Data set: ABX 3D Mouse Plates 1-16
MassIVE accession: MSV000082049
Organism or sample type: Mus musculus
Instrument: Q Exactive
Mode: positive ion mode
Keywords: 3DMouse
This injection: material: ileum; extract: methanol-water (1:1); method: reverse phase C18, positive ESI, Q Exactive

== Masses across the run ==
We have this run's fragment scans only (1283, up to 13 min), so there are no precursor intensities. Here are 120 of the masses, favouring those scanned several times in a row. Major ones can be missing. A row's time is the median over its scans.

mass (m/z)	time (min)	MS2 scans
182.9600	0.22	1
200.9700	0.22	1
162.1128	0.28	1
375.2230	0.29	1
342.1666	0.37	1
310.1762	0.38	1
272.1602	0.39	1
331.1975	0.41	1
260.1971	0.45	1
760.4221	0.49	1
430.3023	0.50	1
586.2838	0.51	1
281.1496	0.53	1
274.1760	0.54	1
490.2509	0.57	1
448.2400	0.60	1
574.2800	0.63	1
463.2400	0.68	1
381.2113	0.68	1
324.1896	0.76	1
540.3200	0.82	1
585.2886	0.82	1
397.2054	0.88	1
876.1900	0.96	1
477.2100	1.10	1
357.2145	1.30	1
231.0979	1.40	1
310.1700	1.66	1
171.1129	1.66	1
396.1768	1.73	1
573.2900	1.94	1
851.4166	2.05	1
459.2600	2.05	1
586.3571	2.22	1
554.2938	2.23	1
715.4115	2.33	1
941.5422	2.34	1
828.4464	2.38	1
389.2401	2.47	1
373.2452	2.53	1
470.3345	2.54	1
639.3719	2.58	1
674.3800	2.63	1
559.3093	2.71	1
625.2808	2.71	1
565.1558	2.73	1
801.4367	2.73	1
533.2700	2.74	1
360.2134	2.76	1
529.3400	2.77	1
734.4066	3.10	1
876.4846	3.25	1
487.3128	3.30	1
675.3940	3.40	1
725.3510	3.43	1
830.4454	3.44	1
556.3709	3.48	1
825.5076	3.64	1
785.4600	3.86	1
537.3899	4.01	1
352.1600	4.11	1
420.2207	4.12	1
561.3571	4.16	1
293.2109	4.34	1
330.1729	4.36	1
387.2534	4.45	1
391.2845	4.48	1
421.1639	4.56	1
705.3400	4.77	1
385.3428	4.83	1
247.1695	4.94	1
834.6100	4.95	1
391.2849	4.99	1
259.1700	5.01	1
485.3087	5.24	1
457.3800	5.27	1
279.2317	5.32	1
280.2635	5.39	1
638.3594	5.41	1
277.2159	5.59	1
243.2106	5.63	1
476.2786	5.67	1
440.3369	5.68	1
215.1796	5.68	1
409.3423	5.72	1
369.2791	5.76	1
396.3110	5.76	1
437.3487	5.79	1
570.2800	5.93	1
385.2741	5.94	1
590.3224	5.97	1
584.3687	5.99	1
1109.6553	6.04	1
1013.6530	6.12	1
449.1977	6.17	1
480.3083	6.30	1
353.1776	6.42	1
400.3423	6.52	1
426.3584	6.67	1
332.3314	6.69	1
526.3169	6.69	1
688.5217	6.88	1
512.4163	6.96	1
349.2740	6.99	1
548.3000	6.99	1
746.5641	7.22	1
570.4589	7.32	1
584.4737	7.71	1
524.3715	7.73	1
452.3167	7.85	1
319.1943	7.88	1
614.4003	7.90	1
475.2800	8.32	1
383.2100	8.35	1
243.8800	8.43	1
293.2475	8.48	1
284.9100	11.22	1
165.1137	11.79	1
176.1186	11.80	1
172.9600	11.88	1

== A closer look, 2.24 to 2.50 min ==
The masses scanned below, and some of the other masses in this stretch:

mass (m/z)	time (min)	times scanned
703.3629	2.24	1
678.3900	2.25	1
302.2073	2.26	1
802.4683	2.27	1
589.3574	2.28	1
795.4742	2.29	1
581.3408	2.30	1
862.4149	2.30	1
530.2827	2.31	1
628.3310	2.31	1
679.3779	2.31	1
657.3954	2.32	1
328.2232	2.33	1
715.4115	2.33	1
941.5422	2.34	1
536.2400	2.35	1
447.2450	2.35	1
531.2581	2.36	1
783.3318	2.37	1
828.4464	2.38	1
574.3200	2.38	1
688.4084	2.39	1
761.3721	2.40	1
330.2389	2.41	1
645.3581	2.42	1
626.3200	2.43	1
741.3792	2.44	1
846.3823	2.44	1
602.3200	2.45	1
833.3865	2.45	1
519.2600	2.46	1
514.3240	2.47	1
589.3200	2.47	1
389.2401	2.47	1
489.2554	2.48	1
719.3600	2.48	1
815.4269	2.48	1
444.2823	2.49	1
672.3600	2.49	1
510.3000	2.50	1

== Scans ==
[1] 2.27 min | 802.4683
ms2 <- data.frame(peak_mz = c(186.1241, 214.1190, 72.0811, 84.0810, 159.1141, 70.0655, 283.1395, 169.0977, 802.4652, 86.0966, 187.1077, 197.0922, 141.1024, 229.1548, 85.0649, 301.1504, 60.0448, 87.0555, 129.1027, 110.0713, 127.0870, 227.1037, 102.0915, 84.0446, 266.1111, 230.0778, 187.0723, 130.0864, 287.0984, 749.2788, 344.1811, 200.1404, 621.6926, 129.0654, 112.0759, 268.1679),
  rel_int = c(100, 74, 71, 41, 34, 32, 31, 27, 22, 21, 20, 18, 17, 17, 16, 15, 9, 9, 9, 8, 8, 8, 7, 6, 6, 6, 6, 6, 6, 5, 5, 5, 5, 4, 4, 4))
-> By mass alone: 169.0977 C8H13N2O2+, 141.1024 C7H13N2O+, 130.0864 C6H12NO2+, 127.0870 C6H11N2O+, 110.0713 C5H8N3+, 102.0915 C5H12NO+, 87.0555 C3H7N2O+, 86.0966 C5H12N+, 85.0649 C5H9O+, 84.0810 C5H10N+, 84.0446 C4H6NO+, 72.0811 C4H10N+, 70.0655 C4H8N+, 60.0448 C2H6NO+.

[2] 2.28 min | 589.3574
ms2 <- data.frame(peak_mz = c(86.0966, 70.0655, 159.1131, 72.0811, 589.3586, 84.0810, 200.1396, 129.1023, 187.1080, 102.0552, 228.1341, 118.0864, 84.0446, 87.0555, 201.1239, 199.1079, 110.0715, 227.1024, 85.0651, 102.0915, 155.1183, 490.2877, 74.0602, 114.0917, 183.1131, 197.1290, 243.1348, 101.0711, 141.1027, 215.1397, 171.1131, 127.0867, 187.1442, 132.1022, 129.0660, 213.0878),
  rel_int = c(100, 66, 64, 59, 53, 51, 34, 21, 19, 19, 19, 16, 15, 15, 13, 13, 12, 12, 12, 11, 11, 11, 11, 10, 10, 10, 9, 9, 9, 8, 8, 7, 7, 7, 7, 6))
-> By mass alone: 171.1131 C8H15N2O2+, 159.1131 C7H15N2O2+, 155.1183 C8H15N2O+, 141.1027 C7H13N2O+, 132.1022 C6H14NO2+, 129.0660 C5H9N2O2+, 127.0867 C6H11N2O+, 118.0864 C5H12NO2+, 114.0917 C6H12NO+, 110.0715 C5H8N3+, 102.0915 C5H12NO+, 102.0552 C4H8NO2+, 101.0711 C4H9N2O+, 87.0555 C3H7N2O+, 86.0966 C5H12N+, 85.0651 C5H9O+, 84.0810 C5H10N+, 84.0446 C4H6NO+, 74.0602 C3H8NO+, 72.0811 C4H10N+, 70.0655 C4H8N+.

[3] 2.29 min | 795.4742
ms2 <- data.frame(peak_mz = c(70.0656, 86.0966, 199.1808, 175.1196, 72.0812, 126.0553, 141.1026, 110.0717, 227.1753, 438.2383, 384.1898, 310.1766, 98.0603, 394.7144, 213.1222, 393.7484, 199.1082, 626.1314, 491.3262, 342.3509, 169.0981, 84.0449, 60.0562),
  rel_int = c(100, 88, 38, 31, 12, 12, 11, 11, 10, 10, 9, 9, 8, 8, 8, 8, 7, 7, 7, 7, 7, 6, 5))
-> Best ion formula, uncertain: C36H63N10O10+. This ion alone may not settle the call.
Assigned peaks: m/z 70.0656 C4H8N+; m/z 72.0812 C4H10N+; m/z 84.0449 C4H6NO+; m/z 86.0966 C5H12N+; m/z 98.0603 C5H8NO+; m/z 110.0717 C5H8N3+; m/z 126.0553 C6H8NO2+; m/z 141.1026 C7H13N2O+; m/z 169.0981 C8H13N2O2+; m/z 175.1196 C6H15N4O2+; m/z 199.1082 C9H15N2O3+; m/z 199.1808 C11H23N2O+; m/z 227.1753 C12H23N2O2+; m/z 438.2383 C25H32N3O4+

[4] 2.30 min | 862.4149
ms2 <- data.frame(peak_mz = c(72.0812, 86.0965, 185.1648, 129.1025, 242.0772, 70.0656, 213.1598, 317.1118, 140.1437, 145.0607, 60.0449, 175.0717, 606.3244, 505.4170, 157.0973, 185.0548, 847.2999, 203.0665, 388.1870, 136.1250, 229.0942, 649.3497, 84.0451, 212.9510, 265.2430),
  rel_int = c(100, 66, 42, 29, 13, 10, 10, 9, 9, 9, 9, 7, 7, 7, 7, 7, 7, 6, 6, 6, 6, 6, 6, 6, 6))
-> By mass alone: 145.0607 C5H9N2O3+, 140.1437 C9H18N+, 86.0965 C5H12N+, 84.0451 C4H6NO+, 72.0812 C4H10N+, 70.0656 C4H8N+, 60.0449 C2H6NO+.

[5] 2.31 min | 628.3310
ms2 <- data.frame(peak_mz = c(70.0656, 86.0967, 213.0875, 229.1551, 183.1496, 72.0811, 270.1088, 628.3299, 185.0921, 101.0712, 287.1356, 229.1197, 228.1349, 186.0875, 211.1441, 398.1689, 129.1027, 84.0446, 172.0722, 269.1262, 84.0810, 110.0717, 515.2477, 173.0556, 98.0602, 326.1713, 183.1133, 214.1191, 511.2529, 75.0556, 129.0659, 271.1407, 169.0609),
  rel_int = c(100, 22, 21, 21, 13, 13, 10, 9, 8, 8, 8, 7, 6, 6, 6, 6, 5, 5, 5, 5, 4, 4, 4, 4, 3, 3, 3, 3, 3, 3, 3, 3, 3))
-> C27H46N7O10+; most likely C27H45N7O10 as [M+H]+. No structure assigned.
Assigned peaks: m/z 70.0656 C4H8N+; m/z 72.0811 C4H10N+; m/z 84.0446 C4H6NO+; m/z 84.0810 C5H10N+; m/z 86.0967 C5H12N+; m/z 101.0712 C4H9N2O+; m/z 110.0717 C5H8N3+; m/z 172.0722 C6H10N3O3+; m/z 183.1496 C10H19N2O+; m/z 185.0921 C8H13N2O3+; m/z 186.0875 C7H12N3O3+; m/z 211.1441 C11H19N2O2+; m/z 213.0875 C9H13N2O4+; m/z 228.1349 C10H18N3O3+; m/z 229.1551 C11H21N2O3+; m/z 270.1088 C11H16N3O5+; m/z 287.1356 C11H19N4O5+; m/z 628.3299 C27H46N7O10+ (precursor)

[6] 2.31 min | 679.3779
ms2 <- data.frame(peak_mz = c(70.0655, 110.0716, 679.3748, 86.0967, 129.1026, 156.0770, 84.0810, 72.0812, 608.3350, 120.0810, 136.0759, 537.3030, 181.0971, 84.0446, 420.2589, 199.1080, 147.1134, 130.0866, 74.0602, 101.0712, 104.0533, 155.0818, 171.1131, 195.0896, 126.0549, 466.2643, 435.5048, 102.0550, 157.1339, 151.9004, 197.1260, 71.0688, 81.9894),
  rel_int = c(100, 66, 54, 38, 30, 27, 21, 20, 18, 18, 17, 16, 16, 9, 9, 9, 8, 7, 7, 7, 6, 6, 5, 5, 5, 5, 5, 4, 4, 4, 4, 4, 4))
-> Best ion formula, uncertain: C31H51N8O9+. This ion alone may not settle the call.
Assigned peaks: m/z 70.0655 C4H8N+; m/z 72.0812 C4H10N+; m/z 74.0602 C3H8NO+; m/z 84.0446 C4H6NO+; m/z 84.0810 C5H10N+; m/z 86.0967 C5H12N+; m/z 101.0712 C4H9N2O+; m/z 102.0550 C4H8NO2+; m/z 110.0716 C5H8N3+; m/z 120.0810 C8H10N+; m/z 126.0549 C6H8NO2+; m/z 130.0866 C6H12NO2+; m/z 136.0759 C8H10NO+; m/z 147.1134 C6H15N2O2+; m/z 155.0818 C7H11N2O2+; m/z 156.0770 C6H10N3O2+; m/z 157.1339 C8H17N2O+; m/z 171.1131 C8H15N2O2+; m/z 181.0971 C9H13N2O2+; m/z 199.1080 C9H15N2O3+; m/z 537.3030 C25H41N6O7+; m/z 679.3748 C31H51N8O9+ (precursor)

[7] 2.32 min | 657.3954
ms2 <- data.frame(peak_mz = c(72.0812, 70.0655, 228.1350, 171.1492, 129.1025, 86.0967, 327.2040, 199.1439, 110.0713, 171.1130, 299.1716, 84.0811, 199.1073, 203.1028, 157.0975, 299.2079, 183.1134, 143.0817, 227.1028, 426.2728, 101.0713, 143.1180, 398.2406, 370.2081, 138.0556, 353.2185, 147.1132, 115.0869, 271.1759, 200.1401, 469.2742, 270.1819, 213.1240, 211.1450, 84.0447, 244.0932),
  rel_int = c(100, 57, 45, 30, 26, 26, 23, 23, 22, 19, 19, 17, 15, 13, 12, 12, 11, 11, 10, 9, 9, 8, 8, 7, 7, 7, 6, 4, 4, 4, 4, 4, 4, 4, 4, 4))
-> By mass alone: 157.0975 C7H13N2O2+, 147.1132 C6H15N2O2+, 143.0817 C6H11N2O2+, 138.0556 C7H8NO2+, 110.0713 C5H8N3+, 101.0713 C4H9N2O+, 86.0967 C5H12N+, 84.0811 C5H10N+, 72.0812 C4H10N+, 70.0655 C4H8N+.

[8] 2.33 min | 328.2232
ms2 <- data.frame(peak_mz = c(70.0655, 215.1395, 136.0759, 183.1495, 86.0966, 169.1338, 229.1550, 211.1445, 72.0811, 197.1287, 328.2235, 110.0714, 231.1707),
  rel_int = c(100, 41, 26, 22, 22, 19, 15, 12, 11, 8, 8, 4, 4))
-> Tentatively Ile-Pro-Val, CCC(C)C(N)C(=O)N1CCCC1C(=O)NC(C(=O)O)C(C)C or a related isomer (C16H29N3O4, [M+H]+).
Assigned peaks: m/z 70.0655 C4H8N+; m/z 72.0811 C4H10N+; m/z 86.0966 C5H12N+; m/z 136.0759 C8H10NO+; m/z 169.1338 C9H17N2O+; m/z 183.1495 C10H19N2O+; m/z 197.1287 C10H17N2O2+; m/z 211.1445 C11H19N2O2+; m/z 215.1395 C10H19N2O3+; m/z 229.1550 C11H21N2O3+ loss of C5H9NO; m/z 328.2235 C16H30N3O4+ (precursor)

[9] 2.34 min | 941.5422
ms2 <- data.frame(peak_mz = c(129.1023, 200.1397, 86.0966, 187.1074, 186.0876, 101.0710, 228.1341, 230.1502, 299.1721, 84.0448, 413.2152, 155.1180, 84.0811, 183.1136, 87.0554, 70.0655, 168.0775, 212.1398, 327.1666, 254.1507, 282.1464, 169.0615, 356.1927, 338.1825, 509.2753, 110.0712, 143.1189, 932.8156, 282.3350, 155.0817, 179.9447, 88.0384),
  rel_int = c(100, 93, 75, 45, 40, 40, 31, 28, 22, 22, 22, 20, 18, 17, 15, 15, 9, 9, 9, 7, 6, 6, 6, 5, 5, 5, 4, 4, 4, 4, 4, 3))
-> Best ion formula, uncertain: C41H73N12O13+.
Assigned peaks: m/z 70.0655 C4H8N+; m/z 84.0448 C4H6NO+; m/z 84.0811 C5H10N+; m/z 86.0966 C5H12N+; m/z 87.0554 C3H7N2O+; m/z 101.0710 C4H9N2O+; m/z 110.0712 C5H8N3+; m/z 143.1189 C7H15N2O+; m/z 155.1180 C8H15N2O+; m/z 168.0775 C7H10N3O2+; m/z 169.0615 C7H9N2O3+; m/z 183.1136 C9H15N2O2+; m/z 186.0876 C7H12N3O3+; m/z 187.1074 C8H15N2O3+; m/z 200.1397 C9H18N3O2+; m/z 212.1398 C10H18N3O2+; m/z 228.1341 C10H18N3O3+; m/z 230.1502 C10H20N3O3+; m/z 254.1507 C12H20N3O3+

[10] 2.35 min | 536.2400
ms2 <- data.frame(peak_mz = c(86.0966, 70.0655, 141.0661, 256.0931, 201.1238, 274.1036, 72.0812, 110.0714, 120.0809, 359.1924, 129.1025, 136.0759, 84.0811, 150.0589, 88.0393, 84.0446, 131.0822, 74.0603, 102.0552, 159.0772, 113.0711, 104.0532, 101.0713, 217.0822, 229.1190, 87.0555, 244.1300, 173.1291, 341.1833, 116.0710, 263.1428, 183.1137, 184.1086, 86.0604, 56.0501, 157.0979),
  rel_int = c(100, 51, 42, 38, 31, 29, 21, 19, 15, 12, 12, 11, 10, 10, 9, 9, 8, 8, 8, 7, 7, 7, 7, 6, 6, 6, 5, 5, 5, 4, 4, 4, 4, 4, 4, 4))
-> C21H38N5O9S+; most likely C21H37N5O9S as [M+H]+. No structure assigned.
Assigned peaks: m/z 70.0655 C4H8N+; m/z 72.0812 C4H10N+; m/z 74.0603 C3H8NO+; m/z 84.0446 C4H6NO+; m/z 84.0811 C5H10N+; m/z 86.0966 C5H12N+; m/z 87.0555 C3H7N2O+; m/z 88.0393 C3H6NO2+; m/z 101.0713 C4H9N2O+; m/z 102.0552 C4H8NO2+; m/z 104.0532 C4H10NS+; m/z 110.0714 C5H8N3+; m/z 113.0711 C5H9N2O+; m/z 116.0710 C5H10NO2+; m/z 120.0809 C8H10N+; m/z 131.0822 C5H11N2O2+; m/z 136.0759 C8H10NO+; m/z 141.0661 C6H9N2O2+; m/z 150.0589 C5H12NO2S+; m/z 159.0772 C6H11N2O3+; m/z 173.1291 C8H17N2O2+; m/z 183.1137 C9H15N2O2+; m/z 184.1086 C8H14N3O2+; m/z 201.1238 C9H17N2O3+; m/z 217.0822 C8H13N2O5+; m/z 229.1190 C10H17N2O4+; m/z 244.1300 C10H18N3O4+; m/z 256.0931 C10H14N3O5+; m/z 274.1036 C10H16N3O6+; m/z 341.1833 C15H25N4O5+
Structure candidates for C21H37N5O9S [M+H]+, most likely first: CCC(C)C(NC(=O)C(CC(=O)O)NC(=O)C(NC(=O)CN)C(C)O)C(=O)NC(CCSC)C(=O)O (in silico) 0.16; none of these 0.84

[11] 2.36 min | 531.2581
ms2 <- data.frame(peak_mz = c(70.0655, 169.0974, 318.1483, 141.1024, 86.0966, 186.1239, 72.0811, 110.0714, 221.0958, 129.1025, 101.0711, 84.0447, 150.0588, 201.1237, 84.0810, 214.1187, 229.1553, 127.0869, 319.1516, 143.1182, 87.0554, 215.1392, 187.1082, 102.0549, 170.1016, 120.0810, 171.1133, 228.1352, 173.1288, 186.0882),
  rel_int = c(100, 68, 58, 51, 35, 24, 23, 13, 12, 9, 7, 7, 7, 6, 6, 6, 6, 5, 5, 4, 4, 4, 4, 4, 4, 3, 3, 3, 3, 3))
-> Best ion formula, uncertain: C22H39N6O7S+.
Assigned peaks: m/z 70.0655 C4H8N+; m/z 72.0811 C4H10N+; m/z 84.0447 C4H6NO+; m/z 84.0810 C5H10N+; m/z 86.0966 C5H12N+; m/z 87.0554 C3H7N2O+; m/z 101.0711 C4H9N2O+; m/z 110.0714 C5H8N3+; m/z 127.0869 C6H11N2O+; m/z 141.1024 C7H13N2O+; m/z 143.1182 C7H15N2O+; m/z 150.0588 C5H12NO2S+; m/z 169.0974 C8H13N2O2+; m/z 186.1239 C8H16N3O2+; m/z 201.1237 C9H17N2O3+; m/z 214.1187 C9H16N3O3+; m/z 229.1553 C11H21N2O3+
Structure candidates for C22H38N6O7S [M+H]+, most likely first: CSCCC(NC(=O)C(C)NC(=O)C1CCCN1C(=O)C(NC(=O)C(N)CC(N)=O)C(C)C)C(=O)O (in silico) 0.17; none of these 0.83

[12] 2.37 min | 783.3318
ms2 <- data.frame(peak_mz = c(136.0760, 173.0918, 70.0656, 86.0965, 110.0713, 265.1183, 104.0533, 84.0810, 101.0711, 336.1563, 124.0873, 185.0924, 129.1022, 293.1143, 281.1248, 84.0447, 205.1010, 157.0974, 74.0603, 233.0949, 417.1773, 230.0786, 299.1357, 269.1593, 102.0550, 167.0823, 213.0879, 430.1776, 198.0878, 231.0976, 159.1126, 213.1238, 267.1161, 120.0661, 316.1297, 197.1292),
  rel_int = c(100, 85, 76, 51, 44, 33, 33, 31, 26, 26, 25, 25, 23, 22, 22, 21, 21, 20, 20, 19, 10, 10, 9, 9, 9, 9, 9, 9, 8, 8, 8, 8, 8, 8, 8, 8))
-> By mass alone: 173.0918 C7H13N2O3+, 157.0974 C7H13N2O2+, 136.0760 C8H10NO+, 124.0873 C6H10N3+, 120.0661 C4H10NO3+, 110.0713 C5H8N3+, 102.0550 C4H8NO2+, 101.0711 C4H9N2O+, 86.0965 C5H12N+, 84.0810 C5H10N+, 84.0447 C4H6NO+, 74.0603 C3H8NO+, 70.0656 C4H8N+.

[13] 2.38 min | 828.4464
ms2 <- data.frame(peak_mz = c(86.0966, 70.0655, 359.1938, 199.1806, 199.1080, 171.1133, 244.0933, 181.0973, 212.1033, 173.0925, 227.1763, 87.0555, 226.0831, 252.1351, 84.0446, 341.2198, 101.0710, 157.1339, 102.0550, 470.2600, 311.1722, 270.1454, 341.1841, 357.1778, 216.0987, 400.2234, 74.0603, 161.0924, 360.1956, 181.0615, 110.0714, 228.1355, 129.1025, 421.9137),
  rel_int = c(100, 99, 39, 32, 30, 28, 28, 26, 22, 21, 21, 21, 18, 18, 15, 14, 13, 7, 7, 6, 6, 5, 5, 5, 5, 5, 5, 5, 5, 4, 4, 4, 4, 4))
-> C36H62N9O13+; most likely C36H61N9O13 as [M+H]+. No structure assigned. Likely class: Polypeptides.
Assigned peaks: m/z 70.0655 C4H8N+; m/z 74.0603 C3H8NO+; m/z 84.0446 C4H6NO+; m/z 86.0966 C5H12N+; m/z 87.0555 C3H7N2O+; m/z 101.0710 C4H9N2O+; m/z 102.0550 C4H8NO2+; m/z 110.0714 C5H8N3+; m/z 157.1339 C8H17N2O+; m/z 161.0924 C6H13N2O3+; m/z 171.1133 C8H15N2O2+; m/z 173.0925 C7H13N2O3+; m/z 181.0615 C8H9N2O3+; m/z 181.0973 C9H13N2O2+; m/z 199.1080 C9H15N2O3+; m/z 199.1806 C11H23N2O+; m/z 212.1033 C9H14N3O3+; m/z 227.1763 C12H23N2O2+; m/z 244.0933 C9H14N3O5+; m/z 252.1351 C12H18N3O3+

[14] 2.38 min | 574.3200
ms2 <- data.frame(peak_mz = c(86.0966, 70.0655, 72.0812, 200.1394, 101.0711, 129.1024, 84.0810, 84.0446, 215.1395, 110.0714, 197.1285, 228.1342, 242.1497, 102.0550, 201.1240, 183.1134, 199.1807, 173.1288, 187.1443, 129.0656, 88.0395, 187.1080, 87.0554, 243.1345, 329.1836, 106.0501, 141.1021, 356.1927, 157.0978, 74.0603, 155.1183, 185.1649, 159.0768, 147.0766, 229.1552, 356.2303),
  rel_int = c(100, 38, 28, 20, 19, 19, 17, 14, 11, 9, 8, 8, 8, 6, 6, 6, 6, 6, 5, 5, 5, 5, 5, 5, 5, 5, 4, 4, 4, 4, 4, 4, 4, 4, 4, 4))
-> Best ion formula, uncertain: C24H44N7O9+. This spectrum alone may not be enough to confirm it.
Assigned peaks: m/z 70.0655 C4H8N+; m/z 72.0812 C4H10N+; m/z 74.0603 C3H8NO+; m/z 84.0446 C4H6NO+; m/z 84.0810 C5H10N+; m/z 86.0966 C5H12N+; m/z 87.0554 C3H7N2O+; m/z 88.0395 C3H6NO2+; m/z 101.0711 C4H9N2O+; m/z 102.0550 C4H8NO2+; m/z 106.0501 C3H8NO3+; m/z 110.0714 C5H8N3+; m/z 129.0656 C5H9N2O2+; m/z 141.1021 C7H13N2O+; m/z 147.0766 C5H11N2O3+; m/z 155.1183 C8H15N2O+; m/z 157.0978 C7H13N2O2+; m/z 159.0768 C6H11N2O3+; m/z 173.1288 C8H17N2O2+; m/z 183.1134 C9H15N2O2+; m/z 185.1649 C10H21N2O+; m/z 187.1080 C8H15N2O3+; m/z 187.1443 C9H19N2O2+; m/z 197.1285 C10H17N2O2+; m/z 199.1807 C11H23N2O+; m/z 200.1394 C9H18N3O2+; m/z 201.1240 C9H17N2O3+; m/z 215.1395 C10H19N2O3+; m/z 228.1342 C10H18N3O3+; m/z 242.1497 C11H20N3O3+

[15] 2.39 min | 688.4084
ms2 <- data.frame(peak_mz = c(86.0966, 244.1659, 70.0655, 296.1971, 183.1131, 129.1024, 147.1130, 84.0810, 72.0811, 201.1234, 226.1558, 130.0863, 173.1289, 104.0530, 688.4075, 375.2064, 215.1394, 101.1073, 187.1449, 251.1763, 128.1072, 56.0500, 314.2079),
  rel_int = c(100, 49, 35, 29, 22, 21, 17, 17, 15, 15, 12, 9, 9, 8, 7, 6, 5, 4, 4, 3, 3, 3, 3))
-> Best ion formula, uncertain: C31H58N7O8S+.
Assigned peaks: m/z 70.0655 C4H8N+; m/z 72.0811 C4H10N+; m/z 84.0810 C5H10N+; m/z 86.0966 C5H12N+; m/z 101.1073 C5H13N2+; m/z 104.0530 C4H10NS+; m/z 130.0863 C6H12NO2+; m/z 147.1130 C6H15N2O2+; m/z 173.1289 C8H17N2O2+; m/z 183.1131 C9H15N2O2+; m/z 201.1234 C9H17N2O3+; m/z 215.1394 C10H19N2O3+; m/z 226.1558 C11H20N3O2+; m/z 244.1659 C11H22N3O3+; m/z 296.1971 C15H26N3O3+; m/z 688.4075 C31H58N7O8S+ (precursor)
Structure candidates for C31H57N7O8S [M+H]+, most likely first: CCC(C)C(NC(=O)C(NC(=O)C(N)C(C)C)C(C)O)C(=O)NC(CCSC)C(=O)N1CCCC1C(=O)NC(CCCCN)C(=O)O 0.21; none of these 0.79

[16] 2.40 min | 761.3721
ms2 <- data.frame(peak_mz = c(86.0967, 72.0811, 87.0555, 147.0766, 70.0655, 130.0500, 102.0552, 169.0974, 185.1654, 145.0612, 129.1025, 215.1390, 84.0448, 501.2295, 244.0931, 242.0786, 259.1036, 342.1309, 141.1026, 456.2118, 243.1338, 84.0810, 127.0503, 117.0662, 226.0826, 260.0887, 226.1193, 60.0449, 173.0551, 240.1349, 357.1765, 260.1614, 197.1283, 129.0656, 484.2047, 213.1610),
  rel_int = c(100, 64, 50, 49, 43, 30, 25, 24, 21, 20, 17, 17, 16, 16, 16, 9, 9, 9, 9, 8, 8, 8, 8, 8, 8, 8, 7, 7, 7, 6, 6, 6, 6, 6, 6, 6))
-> Best ion formula, uncertain: C31H53N8O14+. A better scan would help confirm this.
Assigned peaks: m/z 60.0449 C2H6NO+; m/z 70.0655 C4H8N+; m/z 72.0811 C4H10N+; m/z 84.0448 C4H6NO+; m/z 84.0810 C5H10N+; m/z 86.0967 C5H12N+; m/z 87.0555 C3H7N2O+; m/z 102.0552 C4H8NO2+; m/z 117.0662 C4H9N2O2+; m/z 127.0503 C5H7N2O2+; m/z 129.0656 C5H9N2O2+; m/z 130.0500 C5H8NO3+; m/z 141.1026 C7H13N2O+; m/z 145.0612 C5H9N2O3+; m/z 147.0766 C5H11N2O3+; m/z 169.0974 C8H13N2O2+; m/z 173.0551 C6H9N2O4+; m/z 185.1654 C10H21N2O+; m/z 197.1283 C10H17N2O2+; m/z 213.1610 C11H21N2O2+; m/z 215.1390 C10H19N2O3+; m/z 226.0826 C9H12N3O4+; m/z 226.1193 C10H16N3O3+; m/z 240.1349 C11H18N3O3+; m/z 243.1338 C11H19N2O4+; m/z 244.0931 C9H14N3O5+

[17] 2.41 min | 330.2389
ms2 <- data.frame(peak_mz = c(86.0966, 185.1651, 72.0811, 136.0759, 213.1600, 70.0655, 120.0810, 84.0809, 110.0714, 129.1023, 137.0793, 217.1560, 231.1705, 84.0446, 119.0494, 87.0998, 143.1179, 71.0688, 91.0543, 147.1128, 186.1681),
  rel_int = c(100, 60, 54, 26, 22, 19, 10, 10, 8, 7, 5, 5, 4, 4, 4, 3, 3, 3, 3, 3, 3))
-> C16H32N3O4+; most likely C16H31N3O4 as [M+H]+. No structure assigned.
Assigned peaks: m/z 70.0655 C4H8N+; m/z 72.0811 C4H10N+; m/z 84.0809 C5H10N+; m/z 86.0966 C5H12N+; m/z 110.0714 C5H8N3+; m/z 120.0810 C8H10N+; m/z 136.0759 C8H10NO+; m/z 185.1651 C10H21N2O+; m/z 213.1600 C11H21N2O2+; m/z 217.1560 C10H21N2O3+; m/z 231.1705 C11H23N2O3+ loss of C5H9NO
Structure candidates for C16H31N3O4 [M+H]+, most likely first: Leu-Val-Val, CC(C)CC(N)C(=O)NC(C(=O)NC(C(=O)O)C(C)C)C(C)C 0.11; Ile-Val-Val, CCC(C)C(N)C(=O)NC(C(=O)NC(C(=O)O)C(C)C)C(C)C 0.05; Val-Ile-Val, CCC(C)C(NC(=O)C(N)C(C)C)C(=O)NC(C(=O)O)C(C)C 0.05; Val-Leu-Val, CC(C)CC(NC(=O)C(N)C(C)C)C(=O)NC(C(=O)O)C(C)C 0.03; none of these 0.76

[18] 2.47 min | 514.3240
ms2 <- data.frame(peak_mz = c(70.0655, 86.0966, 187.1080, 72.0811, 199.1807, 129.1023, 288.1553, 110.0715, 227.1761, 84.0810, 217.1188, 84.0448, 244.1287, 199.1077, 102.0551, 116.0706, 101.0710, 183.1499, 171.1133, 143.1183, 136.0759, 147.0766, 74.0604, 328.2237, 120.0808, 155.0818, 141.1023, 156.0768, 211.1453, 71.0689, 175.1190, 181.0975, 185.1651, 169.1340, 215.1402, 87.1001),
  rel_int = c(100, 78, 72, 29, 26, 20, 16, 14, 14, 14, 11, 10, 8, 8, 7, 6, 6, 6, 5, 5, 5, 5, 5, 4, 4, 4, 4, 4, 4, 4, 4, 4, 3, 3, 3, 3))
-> C24H44N5O7+; most likely C24H43N5O7 as [M+H]+. No structure assigned. Likely class: Polypeptides.
Assigned peaks: m/z 70.0655 C4H8N+; m/z 72.0811 C4H10N+; m/z 74.0604 C3H8NO+; m/z 84.0448 C4H6NO+; m/z 84.0810 C5H10N+; m/z 86.0966 C5H12N+; m/z 101.0710 C4H9N2O+; m/z 102.0551 C4H8NO2+; m/z 110.0715 C5H8N3+; m/z 116.0706 C5H10NO2+; m/z 120.0808 C8H10N+; m/z 136.0759 C8H10NO+; m/z 141.1023 C7H13N2O+; m/z 143.1183 C7H15N2O+; m/z 147.0766 C5H11N2O3+; m/z 155.0818 C7H11N2O2+; m/z 171.1133 C8H15N2O2+; m/z 183.1499 C10H19N2O+; m/z 187.1080 C8H15N2O3+; m/z 199.1077 C9H15N2O3+; m/z 199.1807 C11H23N2O+; m/z 217.1188 C9H17N2O4+; m/z 227.1761 C12H23N2O2+; m/z 244.1287 C10H18N3O4+; m/z 288.1553 C12H22N3O5+; m/z 328.2237 C16H30N3O4+

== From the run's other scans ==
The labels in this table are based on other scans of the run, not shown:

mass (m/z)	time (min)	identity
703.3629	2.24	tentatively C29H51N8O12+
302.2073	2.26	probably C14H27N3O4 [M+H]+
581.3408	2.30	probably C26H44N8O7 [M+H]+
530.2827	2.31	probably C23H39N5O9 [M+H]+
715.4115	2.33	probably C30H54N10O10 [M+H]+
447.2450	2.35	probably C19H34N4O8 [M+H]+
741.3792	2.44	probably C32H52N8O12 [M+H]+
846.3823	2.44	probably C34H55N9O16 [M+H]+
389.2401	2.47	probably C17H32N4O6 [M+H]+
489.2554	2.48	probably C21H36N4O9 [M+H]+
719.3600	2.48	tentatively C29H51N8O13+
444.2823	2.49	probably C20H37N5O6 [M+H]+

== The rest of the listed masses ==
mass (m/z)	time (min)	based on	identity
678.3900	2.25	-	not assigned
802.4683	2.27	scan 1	not assigned
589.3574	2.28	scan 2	not assigned
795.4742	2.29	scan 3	tentatively C36H63N10O10+
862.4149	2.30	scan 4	not assigned
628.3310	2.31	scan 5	probably C27H45N7O10 [M+H]+
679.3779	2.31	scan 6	tentatively C31H51N8O9+
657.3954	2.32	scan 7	not assigned
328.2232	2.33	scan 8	tentatively Ile-Pro-Val or an isomer, C16H29N3O4 [M+H]+
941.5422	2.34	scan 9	tentatively C41H73N12O13+
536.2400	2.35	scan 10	probably C21H37N5O9S [M+H]+
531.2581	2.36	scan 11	tentatively C22H39N6O7S+
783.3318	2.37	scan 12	not assigned
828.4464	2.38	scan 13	probably C36H61N9O13 [M+H]+
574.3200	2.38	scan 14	tentatively C24H44N7O9+
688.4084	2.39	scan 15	tentatively C31H58N7O8S+
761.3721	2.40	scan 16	tentatively C31H53N8O14+
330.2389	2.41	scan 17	probably C16H31N3O4 [M+H]+
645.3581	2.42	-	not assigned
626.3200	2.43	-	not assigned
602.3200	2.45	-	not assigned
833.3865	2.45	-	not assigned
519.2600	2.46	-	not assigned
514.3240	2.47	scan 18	probably C24H43N5O7 [M+H]+
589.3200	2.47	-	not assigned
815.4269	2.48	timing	probably [2M+K]+ of the molecule that gives 389.2401 (C17H32N4O6)
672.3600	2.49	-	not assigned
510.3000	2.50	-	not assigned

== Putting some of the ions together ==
- At 2.47 min, 2 masses probably come from one molecule, C17H32N4O6: 389.2401 [M+H]+ and 815.4269 [2M+K]+.